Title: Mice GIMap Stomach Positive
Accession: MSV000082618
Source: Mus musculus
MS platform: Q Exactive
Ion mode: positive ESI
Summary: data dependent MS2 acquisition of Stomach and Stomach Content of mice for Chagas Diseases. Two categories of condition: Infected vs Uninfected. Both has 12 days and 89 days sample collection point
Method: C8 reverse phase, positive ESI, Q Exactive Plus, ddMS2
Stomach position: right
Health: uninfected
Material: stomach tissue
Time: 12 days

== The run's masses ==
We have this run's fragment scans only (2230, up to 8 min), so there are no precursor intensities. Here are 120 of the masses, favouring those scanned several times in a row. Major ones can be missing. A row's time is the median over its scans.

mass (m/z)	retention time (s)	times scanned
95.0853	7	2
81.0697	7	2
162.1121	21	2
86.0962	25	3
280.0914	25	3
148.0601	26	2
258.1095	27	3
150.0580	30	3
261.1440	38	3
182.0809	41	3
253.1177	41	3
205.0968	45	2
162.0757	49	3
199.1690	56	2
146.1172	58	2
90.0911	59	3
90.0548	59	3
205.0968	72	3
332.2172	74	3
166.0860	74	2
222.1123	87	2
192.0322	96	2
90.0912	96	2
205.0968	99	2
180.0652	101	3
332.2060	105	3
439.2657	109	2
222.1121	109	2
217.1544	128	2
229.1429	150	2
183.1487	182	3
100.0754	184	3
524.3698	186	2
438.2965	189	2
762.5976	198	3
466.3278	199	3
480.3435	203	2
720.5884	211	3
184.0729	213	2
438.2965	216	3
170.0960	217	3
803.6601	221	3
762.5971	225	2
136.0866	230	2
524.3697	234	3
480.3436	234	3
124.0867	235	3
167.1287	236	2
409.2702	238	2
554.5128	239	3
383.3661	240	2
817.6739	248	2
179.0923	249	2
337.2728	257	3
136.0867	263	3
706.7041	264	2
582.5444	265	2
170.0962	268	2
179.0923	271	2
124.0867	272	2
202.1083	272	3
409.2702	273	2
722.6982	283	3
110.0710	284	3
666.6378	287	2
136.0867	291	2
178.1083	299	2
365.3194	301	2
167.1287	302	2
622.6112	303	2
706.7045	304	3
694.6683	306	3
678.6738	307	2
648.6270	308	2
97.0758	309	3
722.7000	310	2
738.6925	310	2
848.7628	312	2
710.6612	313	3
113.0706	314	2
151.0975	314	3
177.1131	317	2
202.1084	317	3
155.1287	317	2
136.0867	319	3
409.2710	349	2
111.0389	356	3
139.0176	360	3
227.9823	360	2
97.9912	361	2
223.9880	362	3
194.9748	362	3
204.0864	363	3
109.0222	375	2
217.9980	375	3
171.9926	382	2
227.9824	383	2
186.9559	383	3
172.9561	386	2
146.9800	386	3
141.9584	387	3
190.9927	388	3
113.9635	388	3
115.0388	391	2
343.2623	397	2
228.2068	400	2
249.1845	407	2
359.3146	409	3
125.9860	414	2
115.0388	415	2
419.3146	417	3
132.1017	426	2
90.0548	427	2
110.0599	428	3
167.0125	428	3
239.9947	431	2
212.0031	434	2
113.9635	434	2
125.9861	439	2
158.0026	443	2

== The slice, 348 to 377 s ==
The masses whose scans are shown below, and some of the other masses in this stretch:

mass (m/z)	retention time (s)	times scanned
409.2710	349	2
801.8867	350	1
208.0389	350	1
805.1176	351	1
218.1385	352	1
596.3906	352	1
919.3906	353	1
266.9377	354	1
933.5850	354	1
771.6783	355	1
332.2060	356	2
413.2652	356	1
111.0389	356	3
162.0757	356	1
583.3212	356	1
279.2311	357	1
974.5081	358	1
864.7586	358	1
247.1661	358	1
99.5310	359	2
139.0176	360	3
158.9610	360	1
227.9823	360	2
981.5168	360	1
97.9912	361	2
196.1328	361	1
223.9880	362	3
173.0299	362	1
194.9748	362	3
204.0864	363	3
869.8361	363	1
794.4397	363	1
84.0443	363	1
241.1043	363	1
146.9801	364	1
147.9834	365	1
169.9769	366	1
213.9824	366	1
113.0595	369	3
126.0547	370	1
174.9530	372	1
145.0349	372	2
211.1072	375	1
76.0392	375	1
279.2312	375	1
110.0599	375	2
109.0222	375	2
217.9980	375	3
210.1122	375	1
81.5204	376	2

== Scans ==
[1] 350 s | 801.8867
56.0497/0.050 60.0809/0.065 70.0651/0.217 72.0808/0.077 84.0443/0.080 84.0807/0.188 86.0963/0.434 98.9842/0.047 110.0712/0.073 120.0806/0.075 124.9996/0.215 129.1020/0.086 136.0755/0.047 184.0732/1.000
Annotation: Low-mass fragments fit 129.1020 C6H13N2O+, 120.0806 C8H10N+, 110.0712 C5H8N3+, 86.0963 C5H12N+, 84.0807 C5H10N+, 84.0443 C4H6NO+, 72.0808 C4H10N+, 70.0651 C4H8N+, 60.0809 C3H10N+. Possible markers: 84.0807 (lysine or pipecolate immonium), 70.0651 (proline immonium). No formula scored well. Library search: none.

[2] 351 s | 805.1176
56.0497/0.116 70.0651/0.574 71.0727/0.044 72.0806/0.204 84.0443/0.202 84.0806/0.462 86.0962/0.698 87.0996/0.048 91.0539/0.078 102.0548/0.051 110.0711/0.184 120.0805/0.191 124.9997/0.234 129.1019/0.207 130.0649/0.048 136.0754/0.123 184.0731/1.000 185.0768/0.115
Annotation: Low-mass fragments fit 136.0754 C8H10NO+, 129.1019 C6H13N2O+, 120.0805 C8H10N+, 110.0711 C5H8N3+, 102.0548 C4H8NO2+, 91.0539 C7H7+, 86.0962 C5H12N+, 84.0806 C5H10N+, 84.0443 C4H6NO+, 72.0806 C4H10N+, 70.0651 C4H8N+, 56.0497 C3H6N+. Possible markers: 120.0805 (phenylalanine immonium), 110.0711 (histidine immonium), 84.0806 (lysine or pipecolate immonium). No formula scored well. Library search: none.

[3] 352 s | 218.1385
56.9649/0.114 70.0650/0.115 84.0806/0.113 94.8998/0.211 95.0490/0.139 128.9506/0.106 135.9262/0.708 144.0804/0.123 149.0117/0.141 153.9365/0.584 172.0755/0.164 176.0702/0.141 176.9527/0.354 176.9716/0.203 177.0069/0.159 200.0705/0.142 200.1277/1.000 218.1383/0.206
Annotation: Tentative composition C10H20NO4+. Some main peaks are unassigned, so the spectrum may be mixed.

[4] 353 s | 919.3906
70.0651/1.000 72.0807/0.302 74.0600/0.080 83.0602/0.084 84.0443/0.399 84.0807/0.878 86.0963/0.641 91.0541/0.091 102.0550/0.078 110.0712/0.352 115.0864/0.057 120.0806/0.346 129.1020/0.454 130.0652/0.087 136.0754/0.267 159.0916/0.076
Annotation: Low-mass fragments fit 159.0916 C10H11N2+, 136.0754 C8H10NO+, 130.0652 C9H8N+, 129.1020 C6H13N2O+, 120.0806 C8H10N+, 115.0864 C5H11N2O+, 110.0712 C5H8N3+, 102.0550 C4H8NO2+, 91.0541 C7H7+, 86.0963 C5H12N+, 84.0807 C5H10N+, 84.0443 C4H6NO+, 83.0602 C4H7N2+, 74.0600 C3H8NO+, 72.0807 C4H10N+, 70.0651 C4H8N+. Possible markers: 136.0754 (tyrosine immonium), 120.0806 (phenylalanine immonium), 110.0712 (histidine immonium). No formula scored well. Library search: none.

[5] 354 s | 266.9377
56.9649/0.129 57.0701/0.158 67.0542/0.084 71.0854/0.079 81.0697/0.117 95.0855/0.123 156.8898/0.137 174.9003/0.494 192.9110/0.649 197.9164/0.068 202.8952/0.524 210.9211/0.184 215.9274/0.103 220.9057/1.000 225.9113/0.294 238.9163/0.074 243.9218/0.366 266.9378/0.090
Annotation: Reads as inorganic or metal-containing ion.

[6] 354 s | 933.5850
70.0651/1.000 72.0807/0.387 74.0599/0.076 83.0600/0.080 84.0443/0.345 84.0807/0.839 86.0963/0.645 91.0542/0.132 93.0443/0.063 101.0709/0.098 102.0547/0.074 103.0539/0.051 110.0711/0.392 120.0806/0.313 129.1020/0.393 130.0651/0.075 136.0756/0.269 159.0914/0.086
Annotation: Low-mass fragments fit 159.0914 C10H11N2+, 136.0756 C8H10NO+, 130.0651 C9H8N+, 129.1020 C6H13N2O+, 120.0806 C8H10N+, 110.0711 C5H8N3+, 103.0539 C8H7+, 102.0547 C4H8NO2+, 101.0709 C4H9N2O+, 93.0443 C5H5N2+, 91.0542 C7H7+, 86.0963 C5H12N+, 84.0807 C5H10N+, 84.0443 C4H6NO+, 83.0600 C4H7N2+, 74.0599 C3H8NO+, 72.0807 C4H10N+, 70.0651 C4H8N+. Possible markers: 136.0756 (tyrosine immonium), 120.0806 (phenylalanine immonium), 110.0711 (histidine immonium). No formula scored well. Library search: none.

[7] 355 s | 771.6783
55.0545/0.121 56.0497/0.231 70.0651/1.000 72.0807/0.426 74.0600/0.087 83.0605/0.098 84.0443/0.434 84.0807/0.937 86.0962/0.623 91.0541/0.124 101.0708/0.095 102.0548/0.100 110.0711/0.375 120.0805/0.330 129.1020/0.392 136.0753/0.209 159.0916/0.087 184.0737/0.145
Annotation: Low-mass fragments fit 159.0916 C10H11N2+, 136.0753 C8H10NO+, 129.1020 C6H13N2O+, 120.0805 C8H10N+, 110.0711 C5H8N3+, 102.0548 C4H8NO2+, 101.0708 C4H9N2O+, 91.0541 C7H7+, 86.0962 C5H12N+, 84.0807 C5H10N+, 84.0443 C4H6NO+, 83.0605 C4H7N2+, 74.0600 C3H8NO+, 72.0807 C4H10N+, 70.0651 C4H8N+, 56.0497 C3H6N+, 55.0545 C4H7+. Possible markers: 136.0753 (tyrosine immonium), 120.0805 (phenylalanine immonium), 110.0711 (histidine immonium). No formula scored well. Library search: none.

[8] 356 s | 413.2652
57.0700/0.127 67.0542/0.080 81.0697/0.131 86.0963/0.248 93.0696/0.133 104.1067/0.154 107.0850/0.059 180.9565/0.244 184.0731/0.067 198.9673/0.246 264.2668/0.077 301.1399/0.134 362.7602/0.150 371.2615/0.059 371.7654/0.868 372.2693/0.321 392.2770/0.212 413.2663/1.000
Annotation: Low-mass fragments fit 107.0850 C8H11+, 104.1067 C5H14NO+, 93.0696 C7H9+, 86.0963 C5H12N+, 81.0697 C6H9+, 67.0542 C5H7+, 57.0700 C4H9+. Possible markers: 104.1067 (choline). No formula scored well. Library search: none.

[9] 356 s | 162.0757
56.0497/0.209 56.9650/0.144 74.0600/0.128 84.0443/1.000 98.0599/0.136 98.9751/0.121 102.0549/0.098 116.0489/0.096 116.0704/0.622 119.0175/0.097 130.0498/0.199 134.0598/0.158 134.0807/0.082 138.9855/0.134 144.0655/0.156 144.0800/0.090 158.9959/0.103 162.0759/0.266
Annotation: Tentatively Glutamic acid gamma methyl ester, COC(=O)CCC(N)C(=O)O or a related isomer (C6H11NO4, [M+H]+). Class: Carboxylic acids and derivatives.
Structure candidates for C6H11NO4 [M+H]+, most likely first: Glutamic acid gamma methyl ester, COC(=O)CCC(N)C(=O)O, p=0.34; Aminoadipate, NC(CCCC(=O)O)C(=O)O, p=0.04; methyl glutamate, COC(=O)C(N)CCC(=O)O, p=0.03; other, p=0.59
Peak formulas, by exact mass: 162.0759: C6H12NO4+ precursor; 144.0655: C6H10NO3+ (H2O lost); 134.0807: C5H12NO3+ (CO lost); 130.0498: C5H8NO3+ (CH4O lost); 116.0704: C5H10NO2+ (CH2O2 lost); 102.0549: C4H8NO2+ (C2H4O2 lost); 98.0599: C5H8NO+ (CH2O2 + H2O lost); 84.0443: C4H6NO+ (C2H6O3 lost); 74.0600: C3H8NO+ (C3H4O3 lost); 56.0497: C3H6N+

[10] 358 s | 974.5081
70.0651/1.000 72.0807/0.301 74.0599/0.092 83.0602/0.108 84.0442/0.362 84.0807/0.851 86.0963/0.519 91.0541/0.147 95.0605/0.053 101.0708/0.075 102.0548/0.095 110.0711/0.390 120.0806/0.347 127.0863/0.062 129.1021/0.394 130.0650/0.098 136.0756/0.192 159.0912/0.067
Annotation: Low-mass fragments fit 159.0912 C10H11N2+, 136.0756 C8H10NO+, 130.0650 C9H8N+, 129.1021 C6H13N2O+, 127.0863 C6H11N2O+, 120.0806 C8H10N+, 110.0711 C5H8N3+, 102.0548 C4H8NO2+, 101.0708 C4H9N2O+, 95.0605 C5H7N2+, 91.0541 C7H7+, 86.0963 C5H12N+, 84.0807 C5H10N+, 84.0442 C4H6NO+, 83.0602 C4H7N2+, 74.0599 C3H8NO+, 72.0807 C4H10N+, 70.0651 C4H8N+. Possible markers: 136.0756 (tyrosine immonium), 120.0806 (phenylalanine immonium), 110.0711 (histidine immonium). No formula scored well. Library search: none.

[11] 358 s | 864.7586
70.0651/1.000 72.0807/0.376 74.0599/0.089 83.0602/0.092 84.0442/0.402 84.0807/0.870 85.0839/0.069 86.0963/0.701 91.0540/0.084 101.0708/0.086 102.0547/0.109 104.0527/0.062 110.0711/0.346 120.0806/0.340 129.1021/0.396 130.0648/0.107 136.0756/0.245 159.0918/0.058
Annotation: Low-mass fragments fit 159.0918 C10H11N2+, 136.0756 C8H10NO+, 130.0648 C9H8N+, 129.1021 C6H13N2O+, 120.0806 C8H10N+, 110.0711 C5H8N3+, 102.0547 C4H8NO2+, 101.0708 C4H9N2O+, 91.0540 C7H7+, 86.0963 C5H12N+, 84.0807 C5H10N+, 84.0442 C4H6NO+, 83.0602 C4H7N2+, 74.0599 C3H8NO+, 72.0807 C4H10N+, 70.0651 C4H8N+. Possible markers: 136.0756 (tyrosine immonium), 120.0806 (phenylalanine immonium), 110.0711 (histidine immonium). No formula scored well. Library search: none.

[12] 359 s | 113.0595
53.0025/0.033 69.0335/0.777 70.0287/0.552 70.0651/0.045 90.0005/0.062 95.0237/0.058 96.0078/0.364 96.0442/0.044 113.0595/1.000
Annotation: Composition C6H9O2+; not identified further.

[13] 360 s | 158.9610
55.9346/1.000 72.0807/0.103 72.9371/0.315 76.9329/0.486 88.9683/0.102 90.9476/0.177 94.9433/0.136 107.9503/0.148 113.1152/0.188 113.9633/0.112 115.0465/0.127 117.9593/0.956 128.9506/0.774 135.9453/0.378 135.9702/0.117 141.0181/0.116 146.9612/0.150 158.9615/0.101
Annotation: Reads as inorganic or metal-containing ion.

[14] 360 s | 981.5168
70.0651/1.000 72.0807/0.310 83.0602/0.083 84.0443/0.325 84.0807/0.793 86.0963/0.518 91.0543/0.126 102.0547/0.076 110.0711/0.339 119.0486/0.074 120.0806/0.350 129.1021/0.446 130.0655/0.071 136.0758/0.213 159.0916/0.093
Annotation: Low-mass fragments fit 159.0916 C10H11N2+, 136.0758 C8H10NO+, 129.1021 C6H13N2O+, 120.0806 C8H10N+, 110.0711 C5H8N3+, 102.0547 C4H8NO2+, 91.0543 C7H7+, 86.0963 C5H12N+, 84.0807 C5H10N+, 84.0443 C4H6NO+, 83.0602 C4H7N2+, 72.0807 C4H10N+, 70.0651 C4H8N+. Possible markers: 136.0758 (tyrosine immonium), 120.0806 (phenylalanine immonium), 110.0711 (histidine immonium). No formula scored well. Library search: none.

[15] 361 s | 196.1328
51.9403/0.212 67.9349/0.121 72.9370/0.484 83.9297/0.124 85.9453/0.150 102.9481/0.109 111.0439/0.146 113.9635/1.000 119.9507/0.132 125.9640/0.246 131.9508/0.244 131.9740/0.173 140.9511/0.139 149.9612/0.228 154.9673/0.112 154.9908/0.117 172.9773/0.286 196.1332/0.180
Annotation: Tentative composition C11H18NO2+. Another ion of the same compound would help confirm this. Some main peaks are unassigned, so the spectrum may be mixed.

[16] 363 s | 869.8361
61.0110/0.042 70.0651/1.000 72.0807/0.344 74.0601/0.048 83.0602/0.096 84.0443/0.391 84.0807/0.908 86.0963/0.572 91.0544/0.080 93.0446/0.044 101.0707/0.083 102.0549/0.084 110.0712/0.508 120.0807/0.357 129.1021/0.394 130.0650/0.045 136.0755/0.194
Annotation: Low-mass fragments fit 136.0755 C8H10NO+, 129.1021 C6H13N2O+, 120.0807 C8H10N+, 110.0712 C5H8N3+, 102.0549 C4H8NO2+, 101.0707 C4H9N2O+, 91.0544 C7H7+, 86.0963 C5H12N+, 84.0807 C5H10N+, 84.0443 C4H6NO+, 83.0602 C4H7N2+, 72.0807 C4H10N+, 70.0651 C4H8N+. Possible markers: 136.0755 (tyrosine immonium), 120.0807 (phenylalanine immonium), 110.0712 (histidine immonium). No formula scored well. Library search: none.

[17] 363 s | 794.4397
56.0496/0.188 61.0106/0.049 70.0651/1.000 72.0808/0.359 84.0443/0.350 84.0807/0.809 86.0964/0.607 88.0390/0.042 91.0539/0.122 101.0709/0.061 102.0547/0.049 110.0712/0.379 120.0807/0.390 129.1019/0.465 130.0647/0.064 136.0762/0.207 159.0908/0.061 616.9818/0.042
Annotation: Low-mass fragments fit 130.0647 C9H8N+, 129.1019 C6H13N2O+, 120.0807 C8H10N+, 110.0712 C5H8N3+, 101.0709 C4H9N2O+, 91.0539 C7H7+, 86.0964 C5H12N+, 84.0807 C5H10N+, 84.0443 C4H6NO+, 72.0808 C4H10N+, 70.0651 C4H8N+, 56.0496 C3H6N+. Possible markers: 120.0807 (phenylalanine immonium), 110.0712 (histidine immonium), 86.0964 (leucine or isoleucine immonium). No formula scored well. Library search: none.

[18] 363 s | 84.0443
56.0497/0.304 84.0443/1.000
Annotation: Ion C4H6NO+, likely [M+H]+ of C4H5NO; structure open.
Peak formulas, by exact mass: 84.0443: C4H6NO+ precursor; 56.0497: C3H6N+ (CO lost)

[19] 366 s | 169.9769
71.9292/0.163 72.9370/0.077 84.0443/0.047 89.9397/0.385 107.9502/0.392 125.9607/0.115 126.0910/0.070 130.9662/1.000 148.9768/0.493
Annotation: Reads as iron adduct ion (FeC4H6N2O2+).

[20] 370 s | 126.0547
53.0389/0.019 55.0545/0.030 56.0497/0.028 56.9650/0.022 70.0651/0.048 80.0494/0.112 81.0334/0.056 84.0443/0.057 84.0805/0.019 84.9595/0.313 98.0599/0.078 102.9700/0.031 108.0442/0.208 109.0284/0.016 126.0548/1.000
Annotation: Ion C6H8NO2+, likely [M+H]+ of C6H7NO2; structure open. Class: Phenols.
Structure candidates for C6H7NO2 [M+H]+, most likely first: 4-aminobenzene-1,3-diol, Nc1ccc(O)cc1O, p=0.06; 4-Aminocatechol, Nc1ccc(O)c(O)c1, p=0.06; 3-aminobenzene-1,2-diol, Nc1cccc(O)c1O, p=0.06; 2-aminobenzene-1,3-diol, Nc1c(O)cccc1O, p=0.05; aminohydroquinone, Nc1cc(O)ccc1O, p=0.04; other, p=0.73
Peak formulas, by exact mass: 126.0548: C6H8NO2+ precursor; 109.0284: C6H5O2+ (NH3 lost); 108.0442: C6H6NO+ (H2O lost); 98.0599: C5H8NO+ (CO lost); 84.0443: C4H6NO+ (C2H2O lost); 81.0334: C5H5O+ (CH3NO lost); 80.0494: C5H6N+ (CH2O2 lost); 70.0651: C4H8N+ (C2O2 lost); 56.0497: C3H6N+ (C3H2O2 lost); 55.0545: C4H7+ (C2HNO2 lost); 53.0389: C4H5+ (C2H3NO2 lost)

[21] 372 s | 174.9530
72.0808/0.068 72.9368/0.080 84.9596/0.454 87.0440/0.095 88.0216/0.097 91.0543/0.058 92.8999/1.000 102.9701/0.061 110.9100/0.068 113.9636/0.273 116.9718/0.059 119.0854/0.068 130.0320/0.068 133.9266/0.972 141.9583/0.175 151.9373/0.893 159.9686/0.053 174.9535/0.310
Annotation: Reads as inorganic or metal-containing ion.

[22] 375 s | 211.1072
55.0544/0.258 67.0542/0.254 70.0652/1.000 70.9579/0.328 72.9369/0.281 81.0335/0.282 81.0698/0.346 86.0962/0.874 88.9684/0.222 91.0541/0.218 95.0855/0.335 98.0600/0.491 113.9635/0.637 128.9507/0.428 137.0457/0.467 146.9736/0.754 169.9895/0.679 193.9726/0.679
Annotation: Tentative composition C10H15N2O3+.

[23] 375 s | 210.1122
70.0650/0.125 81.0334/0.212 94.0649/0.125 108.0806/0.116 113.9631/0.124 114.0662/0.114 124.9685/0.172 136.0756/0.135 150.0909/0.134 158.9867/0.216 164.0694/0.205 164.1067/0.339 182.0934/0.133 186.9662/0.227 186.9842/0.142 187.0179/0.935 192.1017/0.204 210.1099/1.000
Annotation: Precursor loses H2O to 192.1017, CH2O2 to 164.1067, C2H4O2 to 150.0909. Low-mass fragments fit 164.1067 C10H14NO+, 150.0909 C9H12NO+, 136.0756 C8H10NO+, 108.0806 C7H10N+, 94.0649 C6H8N+, 81.0334 C5H5O+, 70.0650 C4H8N+. No formula scored well. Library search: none.

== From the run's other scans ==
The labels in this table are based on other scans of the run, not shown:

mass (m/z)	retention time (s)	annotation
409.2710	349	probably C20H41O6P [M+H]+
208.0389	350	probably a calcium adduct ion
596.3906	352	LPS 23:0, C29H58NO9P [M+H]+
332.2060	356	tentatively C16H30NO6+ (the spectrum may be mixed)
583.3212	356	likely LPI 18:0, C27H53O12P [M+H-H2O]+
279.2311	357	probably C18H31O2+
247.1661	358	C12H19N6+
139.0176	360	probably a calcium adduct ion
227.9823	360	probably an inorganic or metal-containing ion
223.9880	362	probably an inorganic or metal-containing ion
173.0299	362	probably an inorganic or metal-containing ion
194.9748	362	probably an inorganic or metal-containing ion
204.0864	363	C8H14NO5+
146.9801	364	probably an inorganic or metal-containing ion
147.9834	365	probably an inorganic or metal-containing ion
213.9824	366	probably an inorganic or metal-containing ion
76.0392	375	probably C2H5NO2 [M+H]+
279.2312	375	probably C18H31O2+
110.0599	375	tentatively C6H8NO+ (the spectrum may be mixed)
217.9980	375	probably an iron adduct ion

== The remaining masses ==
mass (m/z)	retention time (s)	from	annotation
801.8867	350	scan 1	not assigned
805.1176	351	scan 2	not assigned
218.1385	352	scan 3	tentatively C10H20NO4+ (the spectrum may be mixed)
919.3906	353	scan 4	not assigned
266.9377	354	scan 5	probably an inorganic or metal-containing ion
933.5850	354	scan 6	not assigned
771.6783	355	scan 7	not assigned
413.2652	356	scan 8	not assigned
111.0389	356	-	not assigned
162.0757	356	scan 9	tentatively Glutamic acid gamma methyl ester or an isomer, C6H11NO4 [M+H]+
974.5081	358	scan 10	not assigned
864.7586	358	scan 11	not assigned
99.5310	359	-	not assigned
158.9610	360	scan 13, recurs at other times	probably an inorganic or metal-containing ion (perhaps background, or a peak's tail)
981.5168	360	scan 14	not assigned
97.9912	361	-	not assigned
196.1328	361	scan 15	tentatively C11H18NO2+ (the spectrum may be mixed)
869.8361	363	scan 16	not assigned
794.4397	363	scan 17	not assigned
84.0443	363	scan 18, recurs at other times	probably C4H5NO [M+H]+ (perhaps background, or a peak's tail)
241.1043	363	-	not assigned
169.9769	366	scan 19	probably an iron adduct ion
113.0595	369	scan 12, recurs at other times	probably C6H9O2+ (perhaps background, or a peak's tail)
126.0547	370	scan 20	probably C6H7NO2 [M+H]+
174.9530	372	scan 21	probably an inorganic or metal-containing ion
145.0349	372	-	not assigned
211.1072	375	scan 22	tentatively C10H15N2O3+
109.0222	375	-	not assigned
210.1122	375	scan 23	not assigned
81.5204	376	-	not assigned